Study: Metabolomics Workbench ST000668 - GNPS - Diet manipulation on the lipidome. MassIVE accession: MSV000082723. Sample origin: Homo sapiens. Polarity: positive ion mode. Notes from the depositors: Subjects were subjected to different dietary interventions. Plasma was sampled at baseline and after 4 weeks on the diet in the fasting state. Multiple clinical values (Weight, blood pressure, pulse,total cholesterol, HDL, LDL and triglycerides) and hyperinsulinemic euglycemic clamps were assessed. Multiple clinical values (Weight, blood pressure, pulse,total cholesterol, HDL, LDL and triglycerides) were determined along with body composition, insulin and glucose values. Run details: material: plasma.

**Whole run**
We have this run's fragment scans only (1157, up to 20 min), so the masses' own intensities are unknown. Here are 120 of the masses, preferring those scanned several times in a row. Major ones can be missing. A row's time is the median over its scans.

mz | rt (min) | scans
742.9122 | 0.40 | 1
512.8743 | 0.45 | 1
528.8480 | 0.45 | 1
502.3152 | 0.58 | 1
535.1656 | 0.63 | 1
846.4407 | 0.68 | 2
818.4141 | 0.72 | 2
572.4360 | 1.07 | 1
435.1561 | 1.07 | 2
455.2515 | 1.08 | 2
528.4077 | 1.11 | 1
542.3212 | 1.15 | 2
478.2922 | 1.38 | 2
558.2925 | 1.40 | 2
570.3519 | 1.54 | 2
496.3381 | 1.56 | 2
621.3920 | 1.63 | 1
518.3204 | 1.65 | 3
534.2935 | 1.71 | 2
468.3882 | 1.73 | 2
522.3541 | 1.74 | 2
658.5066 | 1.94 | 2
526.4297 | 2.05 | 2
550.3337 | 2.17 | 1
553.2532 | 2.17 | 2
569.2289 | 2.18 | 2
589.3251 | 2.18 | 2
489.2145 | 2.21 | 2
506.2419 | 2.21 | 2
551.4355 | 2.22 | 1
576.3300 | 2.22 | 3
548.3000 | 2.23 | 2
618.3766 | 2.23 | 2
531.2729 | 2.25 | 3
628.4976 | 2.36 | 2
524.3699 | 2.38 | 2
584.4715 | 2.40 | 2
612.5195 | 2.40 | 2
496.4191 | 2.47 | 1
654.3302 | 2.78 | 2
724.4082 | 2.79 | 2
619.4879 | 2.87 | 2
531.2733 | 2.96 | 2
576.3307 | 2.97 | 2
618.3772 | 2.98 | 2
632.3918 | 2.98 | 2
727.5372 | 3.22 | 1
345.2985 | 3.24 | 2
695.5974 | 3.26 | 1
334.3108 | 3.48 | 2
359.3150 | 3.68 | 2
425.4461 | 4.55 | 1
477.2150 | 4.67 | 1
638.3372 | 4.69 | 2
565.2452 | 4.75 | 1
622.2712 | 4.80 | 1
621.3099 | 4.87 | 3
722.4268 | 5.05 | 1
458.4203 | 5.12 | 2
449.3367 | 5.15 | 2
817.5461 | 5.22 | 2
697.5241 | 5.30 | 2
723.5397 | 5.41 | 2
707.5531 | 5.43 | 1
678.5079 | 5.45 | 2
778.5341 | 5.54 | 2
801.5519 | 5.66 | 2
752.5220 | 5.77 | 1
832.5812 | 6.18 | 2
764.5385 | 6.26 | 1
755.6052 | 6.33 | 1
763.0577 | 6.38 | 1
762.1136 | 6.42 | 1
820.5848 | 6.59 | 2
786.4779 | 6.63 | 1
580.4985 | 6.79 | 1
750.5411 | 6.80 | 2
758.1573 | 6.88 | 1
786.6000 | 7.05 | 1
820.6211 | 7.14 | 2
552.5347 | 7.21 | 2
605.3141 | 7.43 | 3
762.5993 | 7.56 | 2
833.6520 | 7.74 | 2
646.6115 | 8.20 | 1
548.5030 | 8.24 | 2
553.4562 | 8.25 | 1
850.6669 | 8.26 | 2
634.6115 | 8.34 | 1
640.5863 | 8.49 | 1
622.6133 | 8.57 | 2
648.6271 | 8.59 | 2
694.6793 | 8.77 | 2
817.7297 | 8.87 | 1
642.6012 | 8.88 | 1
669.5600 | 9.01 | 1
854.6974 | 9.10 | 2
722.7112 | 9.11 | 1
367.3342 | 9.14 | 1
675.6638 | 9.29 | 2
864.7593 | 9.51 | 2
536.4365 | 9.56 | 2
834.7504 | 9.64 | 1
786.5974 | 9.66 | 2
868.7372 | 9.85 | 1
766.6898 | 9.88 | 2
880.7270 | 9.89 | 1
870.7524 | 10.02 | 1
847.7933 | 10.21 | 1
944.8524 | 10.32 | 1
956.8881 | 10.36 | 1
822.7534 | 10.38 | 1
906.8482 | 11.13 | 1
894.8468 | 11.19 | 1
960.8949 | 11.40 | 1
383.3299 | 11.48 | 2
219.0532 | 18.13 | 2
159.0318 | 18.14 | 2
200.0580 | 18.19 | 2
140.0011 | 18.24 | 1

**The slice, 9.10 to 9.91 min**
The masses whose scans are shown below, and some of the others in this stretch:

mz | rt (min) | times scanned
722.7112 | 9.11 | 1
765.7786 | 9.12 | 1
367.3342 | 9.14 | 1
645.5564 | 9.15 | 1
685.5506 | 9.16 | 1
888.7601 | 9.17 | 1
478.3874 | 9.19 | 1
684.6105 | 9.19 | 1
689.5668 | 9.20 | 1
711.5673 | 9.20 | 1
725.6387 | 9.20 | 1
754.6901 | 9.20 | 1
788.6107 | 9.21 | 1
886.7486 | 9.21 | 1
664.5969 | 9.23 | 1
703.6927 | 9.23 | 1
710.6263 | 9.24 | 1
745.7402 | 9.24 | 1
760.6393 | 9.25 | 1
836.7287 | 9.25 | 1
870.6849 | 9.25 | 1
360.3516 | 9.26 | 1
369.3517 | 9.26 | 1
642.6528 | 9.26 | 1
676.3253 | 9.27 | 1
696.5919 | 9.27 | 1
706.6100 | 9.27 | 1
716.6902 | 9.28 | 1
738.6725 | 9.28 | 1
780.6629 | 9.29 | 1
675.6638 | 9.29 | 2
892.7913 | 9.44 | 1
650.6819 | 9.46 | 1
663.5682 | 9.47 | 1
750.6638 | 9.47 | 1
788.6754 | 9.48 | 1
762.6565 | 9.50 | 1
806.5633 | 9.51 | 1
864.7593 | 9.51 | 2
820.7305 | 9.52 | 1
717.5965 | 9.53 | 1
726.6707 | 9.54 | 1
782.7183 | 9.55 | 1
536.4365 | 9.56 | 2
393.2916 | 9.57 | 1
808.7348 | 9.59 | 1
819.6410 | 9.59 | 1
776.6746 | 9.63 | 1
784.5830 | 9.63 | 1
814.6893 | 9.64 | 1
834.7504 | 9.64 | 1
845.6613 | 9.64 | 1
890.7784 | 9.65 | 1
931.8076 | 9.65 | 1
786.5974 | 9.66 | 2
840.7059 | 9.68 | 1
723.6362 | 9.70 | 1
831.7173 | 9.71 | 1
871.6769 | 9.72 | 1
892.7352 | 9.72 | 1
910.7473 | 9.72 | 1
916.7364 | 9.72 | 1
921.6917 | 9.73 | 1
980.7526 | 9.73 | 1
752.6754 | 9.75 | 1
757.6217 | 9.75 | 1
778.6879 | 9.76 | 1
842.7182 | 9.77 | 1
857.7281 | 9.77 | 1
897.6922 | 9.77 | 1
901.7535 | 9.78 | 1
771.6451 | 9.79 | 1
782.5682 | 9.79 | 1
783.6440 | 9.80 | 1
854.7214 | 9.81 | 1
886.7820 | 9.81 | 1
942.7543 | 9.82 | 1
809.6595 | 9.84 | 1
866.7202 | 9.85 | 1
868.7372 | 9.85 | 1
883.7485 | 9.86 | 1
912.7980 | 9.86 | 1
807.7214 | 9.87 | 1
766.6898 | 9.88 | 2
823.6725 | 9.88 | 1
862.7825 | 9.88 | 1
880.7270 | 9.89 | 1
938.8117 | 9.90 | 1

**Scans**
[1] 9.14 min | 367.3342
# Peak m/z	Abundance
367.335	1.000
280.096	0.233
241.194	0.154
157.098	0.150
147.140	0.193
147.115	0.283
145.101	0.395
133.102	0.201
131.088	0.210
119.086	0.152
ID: Tentative composition C27H43+.

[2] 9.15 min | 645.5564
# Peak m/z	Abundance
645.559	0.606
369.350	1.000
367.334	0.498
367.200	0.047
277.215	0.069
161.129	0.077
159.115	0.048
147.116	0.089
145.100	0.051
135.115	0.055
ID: Tentatively the lipid CE 18:4 (C45H72O2, [M+H]+).
Fragment ions: 145.100: C11H13+; 147.116: C11H15+; 277.215: C18H29O2+; 367.334: C27H43+; 369.350: C27H45+; 645.559: C45H73O2+ precursor

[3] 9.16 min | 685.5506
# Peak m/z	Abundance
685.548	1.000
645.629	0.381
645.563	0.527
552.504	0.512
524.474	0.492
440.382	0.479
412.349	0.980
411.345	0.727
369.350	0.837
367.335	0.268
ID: Tentative composition C45H74NaO3+. This scan alone may not settle the call.

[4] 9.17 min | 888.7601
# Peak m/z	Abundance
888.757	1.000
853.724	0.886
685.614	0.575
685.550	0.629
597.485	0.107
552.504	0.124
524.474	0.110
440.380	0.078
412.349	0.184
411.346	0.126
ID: C55H102NO7+; most likely C55H98O7 as [M+NH4]+. No structure assigned. Class: Glycerolipids. This scan alone may not settle the call.
Fragment ions: 411.346: C25H47O4+; 685.614: C45H81O4+; 853.724: C55H97O6+; 888.757: C55H102NO7+ precursor

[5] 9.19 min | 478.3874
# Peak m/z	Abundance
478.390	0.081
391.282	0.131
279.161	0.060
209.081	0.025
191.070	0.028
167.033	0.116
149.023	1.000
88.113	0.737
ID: Tentative composition C29H52NO4+.
Fragment ions: 88.113: C5H14N+; 149.023: C8H5O3+; 167.033: C8H7O4+; 391.282: C24H39O4+; 478.390: C29H52NO4+ precursor

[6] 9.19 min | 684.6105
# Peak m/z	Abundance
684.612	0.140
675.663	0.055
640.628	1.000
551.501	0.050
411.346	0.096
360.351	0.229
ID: Tentative composition C41H82NO6+. This scan alone may not settle the call.

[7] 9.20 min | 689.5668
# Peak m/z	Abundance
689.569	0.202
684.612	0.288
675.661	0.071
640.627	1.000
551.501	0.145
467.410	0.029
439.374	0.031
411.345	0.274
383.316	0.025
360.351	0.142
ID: Tentative composition C41H78NaO6+. Much of the strong signal is not assigned to this ion.

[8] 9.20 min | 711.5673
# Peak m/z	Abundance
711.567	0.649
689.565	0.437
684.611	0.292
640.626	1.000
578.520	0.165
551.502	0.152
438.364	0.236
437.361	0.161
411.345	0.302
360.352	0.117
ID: Tentative composition C47H76NaO3+. This scan alone may not settle the call. Much of the strong signal is not assigned to this ion.

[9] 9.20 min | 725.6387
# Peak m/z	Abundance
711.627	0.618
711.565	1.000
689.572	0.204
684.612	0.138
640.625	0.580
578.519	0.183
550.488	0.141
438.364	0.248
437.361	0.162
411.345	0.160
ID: Tentative composition C43H85N2O6+. Another ion of the same compound would help confirm this.

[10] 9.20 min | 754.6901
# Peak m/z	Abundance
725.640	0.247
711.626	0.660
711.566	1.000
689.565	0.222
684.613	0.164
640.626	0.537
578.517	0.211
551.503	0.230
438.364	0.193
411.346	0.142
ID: Tentative composition C46H92NO6+. Much of the strong signal is not assigned to this ion.

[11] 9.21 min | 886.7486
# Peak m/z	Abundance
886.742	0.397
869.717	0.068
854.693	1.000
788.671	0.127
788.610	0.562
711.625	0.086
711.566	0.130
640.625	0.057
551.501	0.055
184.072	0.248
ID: Tentative composition C55H100NO7+.
Fragment ions: 551.501: C35H67O4+; 640.625: C40H82NO4+; 711.625: C47H83O4+; 788.671: C49H90NO6+; 854.693: C54H94O7+•; 869.717: C55H97O7+; 886.742: C55H100NO7+ precursor

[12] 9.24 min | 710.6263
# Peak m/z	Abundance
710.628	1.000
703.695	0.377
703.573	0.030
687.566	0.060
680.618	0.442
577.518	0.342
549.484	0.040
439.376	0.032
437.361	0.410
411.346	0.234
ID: Composition C43H84NO6+; not identified further. Class: Glycerolipids.
Fragment ions: 411.346: C25H47O4+; 437.361: C27H49O4+; 439.376: C27H51O4+; 549.484: C35H65O4+; 577.518: C37H69O4+; 680.618: C42H82NO5+; 710.628: C43H84NO6+ precursor

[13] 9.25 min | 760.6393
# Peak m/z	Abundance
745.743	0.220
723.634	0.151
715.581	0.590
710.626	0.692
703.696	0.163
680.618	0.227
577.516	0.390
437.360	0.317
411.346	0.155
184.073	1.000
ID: Precursor ion composition C47H86NO6+; no structure assigned.
Fragment ions: 411.346: C25H47O4+; 437.360: C27H49O4+; 577.516: C37H69O4+; 680.618: C42H82NO5+; 710.626: C43H84NO6+; 715.581: C45H79O6+

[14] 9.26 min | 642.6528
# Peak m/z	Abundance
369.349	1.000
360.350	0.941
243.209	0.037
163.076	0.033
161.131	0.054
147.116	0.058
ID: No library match. Formula: undetermined. Small ions: 161.131 C12H17+, 147.116 C11H15+.

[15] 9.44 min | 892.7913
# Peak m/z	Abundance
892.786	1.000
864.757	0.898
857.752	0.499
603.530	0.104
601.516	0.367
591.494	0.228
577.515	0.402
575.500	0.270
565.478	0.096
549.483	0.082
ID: Composition C55H106NO7+; not identified further. Class: Glycerolipids.
Fragment ions: 549.483: C35H65O4+; 565.478: C35H65O5+; 575.500: C37H67O4+; 577.515: C37H69O4+; 591.494: C37H67O5+; 603.530: C39H71O4+; 857.752: C55H101O6+; 864.757: C53H102NO7+; 892.786: C55H106NO7+ precursor

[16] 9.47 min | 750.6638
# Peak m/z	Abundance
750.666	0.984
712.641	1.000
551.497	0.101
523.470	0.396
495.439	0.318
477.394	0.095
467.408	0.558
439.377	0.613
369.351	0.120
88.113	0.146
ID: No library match. Ranked ion formulas (unconfirmed): C46H88NO6+ 0.15. Small ions: 88.113 C5H14N+.

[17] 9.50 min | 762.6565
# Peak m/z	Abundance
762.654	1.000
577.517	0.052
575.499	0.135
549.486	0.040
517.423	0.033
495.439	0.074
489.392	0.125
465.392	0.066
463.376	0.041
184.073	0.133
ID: [M+NH4]+ of TG 44:3, C47H84O6 (rule-based lipid annotation).
Fragment ions: 463.376: C29H51O4+; 465.392: C29H53O4+; 489.392: C31H53O4+; 495.439: C31H59O4+; 517.423: C33H57O4+; 549.486: C35H65O4+; 575.499: C37H67O4+; 577.517: C37H69O4+; 762.654: C47H88NO6+ precursor

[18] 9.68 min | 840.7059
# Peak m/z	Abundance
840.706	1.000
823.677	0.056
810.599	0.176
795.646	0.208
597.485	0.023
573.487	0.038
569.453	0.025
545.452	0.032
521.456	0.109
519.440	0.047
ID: Lipid: TG 50:6 (C53H90O6, [M+NH4]+). Sum composition; the individual chains are not resolved.
Fragment ions: 519.440: C33H59O4+; 521.456: C33H61O4+; 545.452: C35H61O4+; 569.453: C37H61O4+; 573.487: C37H65O4+; 597.485: C39H65O4+; 795.646: C51H87O6+; 823.677: C53H91O6+; 840.706: C53H94NO6+ precursor

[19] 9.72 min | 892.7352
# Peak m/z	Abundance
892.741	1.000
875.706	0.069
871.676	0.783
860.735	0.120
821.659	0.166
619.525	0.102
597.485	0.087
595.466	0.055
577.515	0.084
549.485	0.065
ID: Composition C57H98NO6+; not identified further.

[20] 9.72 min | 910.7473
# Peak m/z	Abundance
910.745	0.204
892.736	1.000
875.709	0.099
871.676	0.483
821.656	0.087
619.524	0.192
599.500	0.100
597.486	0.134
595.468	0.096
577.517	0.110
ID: Tentative composition C57H100NO7+. Another ion of the same compound would help confirm this.
Fragment ions: 577.517: C37H69O4+; 595.468: C39H63O4+; 597.486: C39H65O4+; 599.500: C39H67O4+; 619.524: C39H71O5+; 875.709: C57H95O6+; 892.736: C57H98NO6+; 910.745: C57H100NO7+ precursor

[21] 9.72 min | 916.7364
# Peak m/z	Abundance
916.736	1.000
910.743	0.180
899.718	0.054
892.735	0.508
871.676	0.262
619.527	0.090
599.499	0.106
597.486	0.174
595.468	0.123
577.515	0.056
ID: Tentative composition C59H98NO6+.
Fragment ions: 577.515: C37H69O4+; 595.468: C39H63O4+; 597.486: C39H65O4+; 599.499: C39H67O4+; 619.527: C39H71O5+; 871.676: C57H91O6+; 916.736: C59H98NO6+ precursor

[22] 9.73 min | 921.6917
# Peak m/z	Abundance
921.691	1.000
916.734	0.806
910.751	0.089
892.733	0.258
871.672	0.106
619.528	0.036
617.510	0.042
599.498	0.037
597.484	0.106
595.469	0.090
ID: Composition C59H94NaO6+; not identified further. Another ion of the same compound would help confirm this.

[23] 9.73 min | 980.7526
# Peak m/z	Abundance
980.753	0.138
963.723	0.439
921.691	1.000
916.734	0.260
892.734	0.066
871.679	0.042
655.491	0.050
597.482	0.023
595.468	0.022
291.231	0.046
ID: Tentative composition C58H103NNaO9+. Another ion of the same compound would help confirm this. Much of the strong signal is not assigned to this ion.

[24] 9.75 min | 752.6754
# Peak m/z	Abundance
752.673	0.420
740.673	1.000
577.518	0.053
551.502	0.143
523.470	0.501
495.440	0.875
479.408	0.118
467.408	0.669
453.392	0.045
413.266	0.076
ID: Composition C46H90NO6+; not identified further.
Fragment ions: 453.392: C28H53O4+; 467.408: C29H55O4+; 479.408: C30H55O4+; 495.440: C31H59O4+; 523.470: C33H63O4+; 551.502: C35H67O4+; 577.518: C37H69O4+; 752.673: C46H90NO6+ precursor

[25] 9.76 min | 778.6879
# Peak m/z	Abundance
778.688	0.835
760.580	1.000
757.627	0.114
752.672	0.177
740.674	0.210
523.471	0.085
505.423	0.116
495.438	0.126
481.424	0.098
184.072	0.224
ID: Tentative composition C48H92NO6+.

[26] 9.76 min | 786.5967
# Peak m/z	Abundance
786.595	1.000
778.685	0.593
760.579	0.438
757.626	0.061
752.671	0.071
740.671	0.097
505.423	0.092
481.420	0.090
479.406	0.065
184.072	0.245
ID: Tentative composition C44H85NO8P+. This scan alone may not settle the call.

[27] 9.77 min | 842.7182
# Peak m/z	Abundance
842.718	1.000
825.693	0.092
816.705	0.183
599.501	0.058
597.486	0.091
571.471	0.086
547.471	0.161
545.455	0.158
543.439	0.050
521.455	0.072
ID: Composition C53H96NO6+; not identified further.
Fragment ions: 521.455: C33H61O4+; 543.439: C35H59O4+; 545.455: C35H61O4+; 547.471: C35H63O4+; 571.471: C37H63O4+; 597.486: C39H65O4+; 599.501: C39H67O4+; 816.705: C51H94NO6+; 825.693: C53H93O6+; 842.718: C53H96NO6+ precursor

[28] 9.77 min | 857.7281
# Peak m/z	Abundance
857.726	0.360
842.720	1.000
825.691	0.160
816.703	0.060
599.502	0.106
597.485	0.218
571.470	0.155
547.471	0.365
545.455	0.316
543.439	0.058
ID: Tentative composition C53H97N2O6+. Another ion of the same compound would help confirm this.
Fragment ions: 545.455: C35H61O4+; 547.471: C35H63O4+; 816.703: C51H94NO6+; 857.726: C53H97N2O6+ precursor

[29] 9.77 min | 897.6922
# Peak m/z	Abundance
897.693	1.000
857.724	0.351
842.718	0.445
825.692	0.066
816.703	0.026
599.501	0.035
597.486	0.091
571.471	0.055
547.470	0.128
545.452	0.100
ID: C57H94NaO6+; most likely C57H94O6 as [M+Na]+. No structure assigned. Class: Glycerolipids. This scan alone may not settle the call.

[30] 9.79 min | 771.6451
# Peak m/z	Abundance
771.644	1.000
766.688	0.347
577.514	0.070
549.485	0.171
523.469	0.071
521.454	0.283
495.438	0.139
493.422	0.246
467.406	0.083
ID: Composition C47H88NaO6+; not identified further. Class: Glycerolipids. Another ion of the same compound would help confirm this.

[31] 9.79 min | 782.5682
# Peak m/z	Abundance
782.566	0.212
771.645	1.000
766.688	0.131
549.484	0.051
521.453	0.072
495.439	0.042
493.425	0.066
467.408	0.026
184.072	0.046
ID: Tentative composition C42H82NNaO8P+. Another ion of the same compound would help confirm this. Much of the strong signal is not assigned to this ion.

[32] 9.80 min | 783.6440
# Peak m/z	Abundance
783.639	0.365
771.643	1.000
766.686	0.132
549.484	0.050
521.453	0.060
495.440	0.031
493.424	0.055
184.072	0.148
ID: Tentative composition C48H88NaO6+.
Fragment ions: 783.639: C48H88NaO6+ precursor

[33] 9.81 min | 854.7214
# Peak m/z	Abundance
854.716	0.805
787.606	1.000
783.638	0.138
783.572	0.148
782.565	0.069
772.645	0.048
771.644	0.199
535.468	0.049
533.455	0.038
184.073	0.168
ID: Tentative composition C54H96NO6+.

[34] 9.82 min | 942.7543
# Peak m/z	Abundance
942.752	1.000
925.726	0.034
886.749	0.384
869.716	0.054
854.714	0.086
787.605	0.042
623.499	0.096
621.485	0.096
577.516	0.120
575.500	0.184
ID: Composition C61H100NO6+; not identified further. Class: Glycerolipids.
Fragment ions: 575.500: C37H67O4+; 577.516: C37H69O4+; 621.485: C41H65O4+; 623.499: C41H67O4+; 787.605: C51H81NO5+•; 925.726: C61H97O6+; 942.752: C61H100NO6+ precursor

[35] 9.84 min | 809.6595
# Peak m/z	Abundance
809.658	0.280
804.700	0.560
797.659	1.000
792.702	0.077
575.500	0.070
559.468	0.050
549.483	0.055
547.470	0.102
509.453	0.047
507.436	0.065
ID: Tentative composition C50H90NaO6+.

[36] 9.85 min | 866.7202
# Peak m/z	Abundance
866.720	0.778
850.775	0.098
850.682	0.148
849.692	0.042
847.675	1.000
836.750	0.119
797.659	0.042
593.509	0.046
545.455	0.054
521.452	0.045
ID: Tentative composition C55H96NO6+. Much of the strong signal is not assigned to this ion.

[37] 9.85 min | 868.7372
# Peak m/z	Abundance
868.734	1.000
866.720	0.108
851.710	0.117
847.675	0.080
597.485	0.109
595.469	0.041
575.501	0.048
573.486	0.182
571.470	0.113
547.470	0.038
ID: Composition C55H98NO6+; not identified further. Class: Glycerolipids.
Fragment ions: 547.470: C35H63O4+; 571.470: C37H63O4+; 573.486: C37H65O4+; 575.501: C37H67O4+; 595.469: C39H63O4+; 597.485: C39H65O4+; 851.710: C55H95O6+; 868.734: C55H98NO6+ precursor

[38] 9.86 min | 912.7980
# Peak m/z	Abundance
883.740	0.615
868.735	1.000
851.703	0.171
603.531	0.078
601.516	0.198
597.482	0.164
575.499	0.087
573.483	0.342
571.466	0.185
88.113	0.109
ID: Tentative composition C58H106NO6+.
Fragment ions: 571.466: C37H63O4+; 573.483: C37H65O4+; 575.499: C37H67O4+; 597.482: C39H65O4+; 601.516: C39H69O4+; 603.531: C39H71O4+; 868.735: C55H98NO6+

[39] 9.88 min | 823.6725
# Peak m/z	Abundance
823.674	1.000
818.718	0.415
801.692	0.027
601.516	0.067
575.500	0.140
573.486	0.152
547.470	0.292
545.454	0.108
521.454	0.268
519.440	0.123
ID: Tentative composition C51H92NaO6+. This scan alone may not settle the call.

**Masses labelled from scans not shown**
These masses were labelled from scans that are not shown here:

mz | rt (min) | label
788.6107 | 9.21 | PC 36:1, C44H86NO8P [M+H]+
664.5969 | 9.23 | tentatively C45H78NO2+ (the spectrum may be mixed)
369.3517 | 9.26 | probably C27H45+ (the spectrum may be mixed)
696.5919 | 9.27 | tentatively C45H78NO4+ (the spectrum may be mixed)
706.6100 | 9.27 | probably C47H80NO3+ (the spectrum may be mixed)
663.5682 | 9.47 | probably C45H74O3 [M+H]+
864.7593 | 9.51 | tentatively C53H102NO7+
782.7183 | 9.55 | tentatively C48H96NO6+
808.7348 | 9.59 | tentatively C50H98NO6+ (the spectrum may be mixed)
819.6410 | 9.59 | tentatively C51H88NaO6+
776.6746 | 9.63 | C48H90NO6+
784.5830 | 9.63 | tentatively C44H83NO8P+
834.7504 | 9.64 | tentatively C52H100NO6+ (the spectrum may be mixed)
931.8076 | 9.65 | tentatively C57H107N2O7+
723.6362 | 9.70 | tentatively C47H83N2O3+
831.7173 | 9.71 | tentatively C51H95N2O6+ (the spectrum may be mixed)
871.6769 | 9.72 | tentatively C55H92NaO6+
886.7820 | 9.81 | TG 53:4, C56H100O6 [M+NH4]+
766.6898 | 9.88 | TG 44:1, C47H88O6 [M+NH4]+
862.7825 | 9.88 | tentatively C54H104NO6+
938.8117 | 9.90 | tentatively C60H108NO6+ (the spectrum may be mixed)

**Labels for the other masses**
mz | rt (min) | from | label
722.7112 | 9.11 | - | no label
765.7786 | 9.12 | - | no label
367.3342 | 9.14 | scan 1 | tentatively C27H43+
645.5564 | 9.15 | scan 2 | tentatively CE 18:4, C45H72O2 [M+H]+
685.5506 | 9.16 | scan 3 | tentatively C45H74NaO3+
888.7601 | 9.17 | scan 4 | probably C55H98O7 [M+NH4]+
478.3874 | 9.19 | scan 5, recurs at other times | tentatively C29H52NO4+ (perhaps background, or a peak's tail)
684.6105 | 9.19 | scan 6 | tentatively C41H82NO6+
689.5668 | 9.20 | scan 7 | tentatively C41H78NaO6+ (the spectrum may be mixed)
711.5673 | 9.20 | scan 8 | tentatively C47H76NaO3+ (the spectrum may be mixed)
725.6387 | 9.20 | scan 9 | tentatively C43H85N2O6+
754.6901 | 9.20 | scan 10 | tentatively C46H92NO6+ (the spectrum may be mixed)
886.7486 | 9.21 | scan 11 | tentatively C55H100NO7+
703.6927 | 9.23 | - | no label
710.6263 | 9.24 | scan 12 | C43H84NO6+
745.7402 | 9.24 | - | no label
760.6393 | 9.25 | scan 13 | C47H86NO6+
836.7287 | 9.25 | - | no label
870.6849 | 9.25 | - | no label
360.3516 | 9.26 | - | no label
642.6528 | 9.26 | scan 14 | no label
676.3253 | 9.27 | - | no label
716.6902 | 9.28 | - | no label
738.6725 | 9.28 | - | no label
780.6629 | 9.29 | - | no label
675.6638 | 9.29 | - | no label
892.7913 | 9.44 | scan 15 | C55H106NO7+
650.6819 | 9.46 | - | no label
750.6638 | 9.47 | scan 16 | no label
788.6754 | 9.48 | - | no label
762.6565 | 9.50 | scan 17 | TG 44:3, C47H84O6 [M+NH4]+
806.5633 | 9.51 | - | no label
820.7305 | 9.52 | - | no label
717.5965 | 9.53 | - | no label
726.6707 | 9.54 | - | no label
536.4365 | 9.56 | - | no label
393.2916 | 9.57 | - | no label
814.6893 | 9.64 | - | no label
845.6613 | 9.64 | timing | probably [M+Na]+ of the molecule that gives 840.7059 (TG 50:6)
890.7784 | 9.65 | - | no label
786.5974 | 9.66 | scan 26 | tentatively C44H85NO8P+
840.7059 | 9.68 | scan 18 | TG 50:6, C53H90O6 [M+NH4]+
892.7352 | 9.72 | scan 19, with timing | probably [M+NH4]+ of the molecule that gives 897.6922 (C57H94O6)
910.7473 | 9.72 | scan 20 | tentatively C57H100NO7+
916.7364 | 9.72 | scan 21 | tentatively C59H98NO6+
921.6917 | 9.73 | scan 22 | probably C59H94NaO6+
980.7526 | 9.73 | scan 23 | tentatively C58H103NNaO9+ (the spectrum may be mixed)
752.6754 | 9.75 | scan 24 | C46H90NO6+
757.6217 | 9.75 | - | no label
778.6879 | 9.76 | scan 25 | tentatively C48H92NO6+
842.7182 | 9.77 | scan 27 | C53H96NO6+
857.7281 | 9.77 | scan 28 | tentatively C53H97N2O6+
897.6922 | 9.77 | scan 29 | probably C57H94O6 [M+Na]+
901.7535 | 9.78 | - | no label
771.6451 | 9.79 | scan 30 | probably C47H88NaO6+
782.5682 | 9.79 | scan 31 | tentatively C42H82NNaO8P+ (the spectrum may be mixed)
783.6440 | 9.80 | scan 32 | tentatively C48H88NaO6+
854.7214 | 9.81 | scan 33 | tentatively C54H96NO6+
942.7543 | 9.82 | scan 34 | C61H100NO6+
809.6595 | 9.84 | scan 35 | tentatively C50H90NaO6+
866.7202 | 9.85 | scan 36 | tentatively C55H96NO6+ (the spectrum may be mixed)
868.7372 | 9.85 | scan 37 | C55H98NO6+
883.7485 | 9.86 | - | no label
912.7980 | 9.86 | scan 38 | tentatively C58H106NO6+
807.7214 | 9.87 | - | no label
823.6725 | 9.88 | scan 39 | tentatively C51H92NaO6+
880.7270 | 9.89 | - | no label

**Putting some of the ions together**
- At 9.68 min, 2 masses probably come from one molecule, TG 50:6 (C53H90O6): 840.7059 [M+NH4]+ and 845.6613 [M+Na]+.
- At 9.77 min, 2 masses probably come from one molecule, C57H94O6: 897.6922 [M+Na]+ and 892.7352 [M+NH4]+.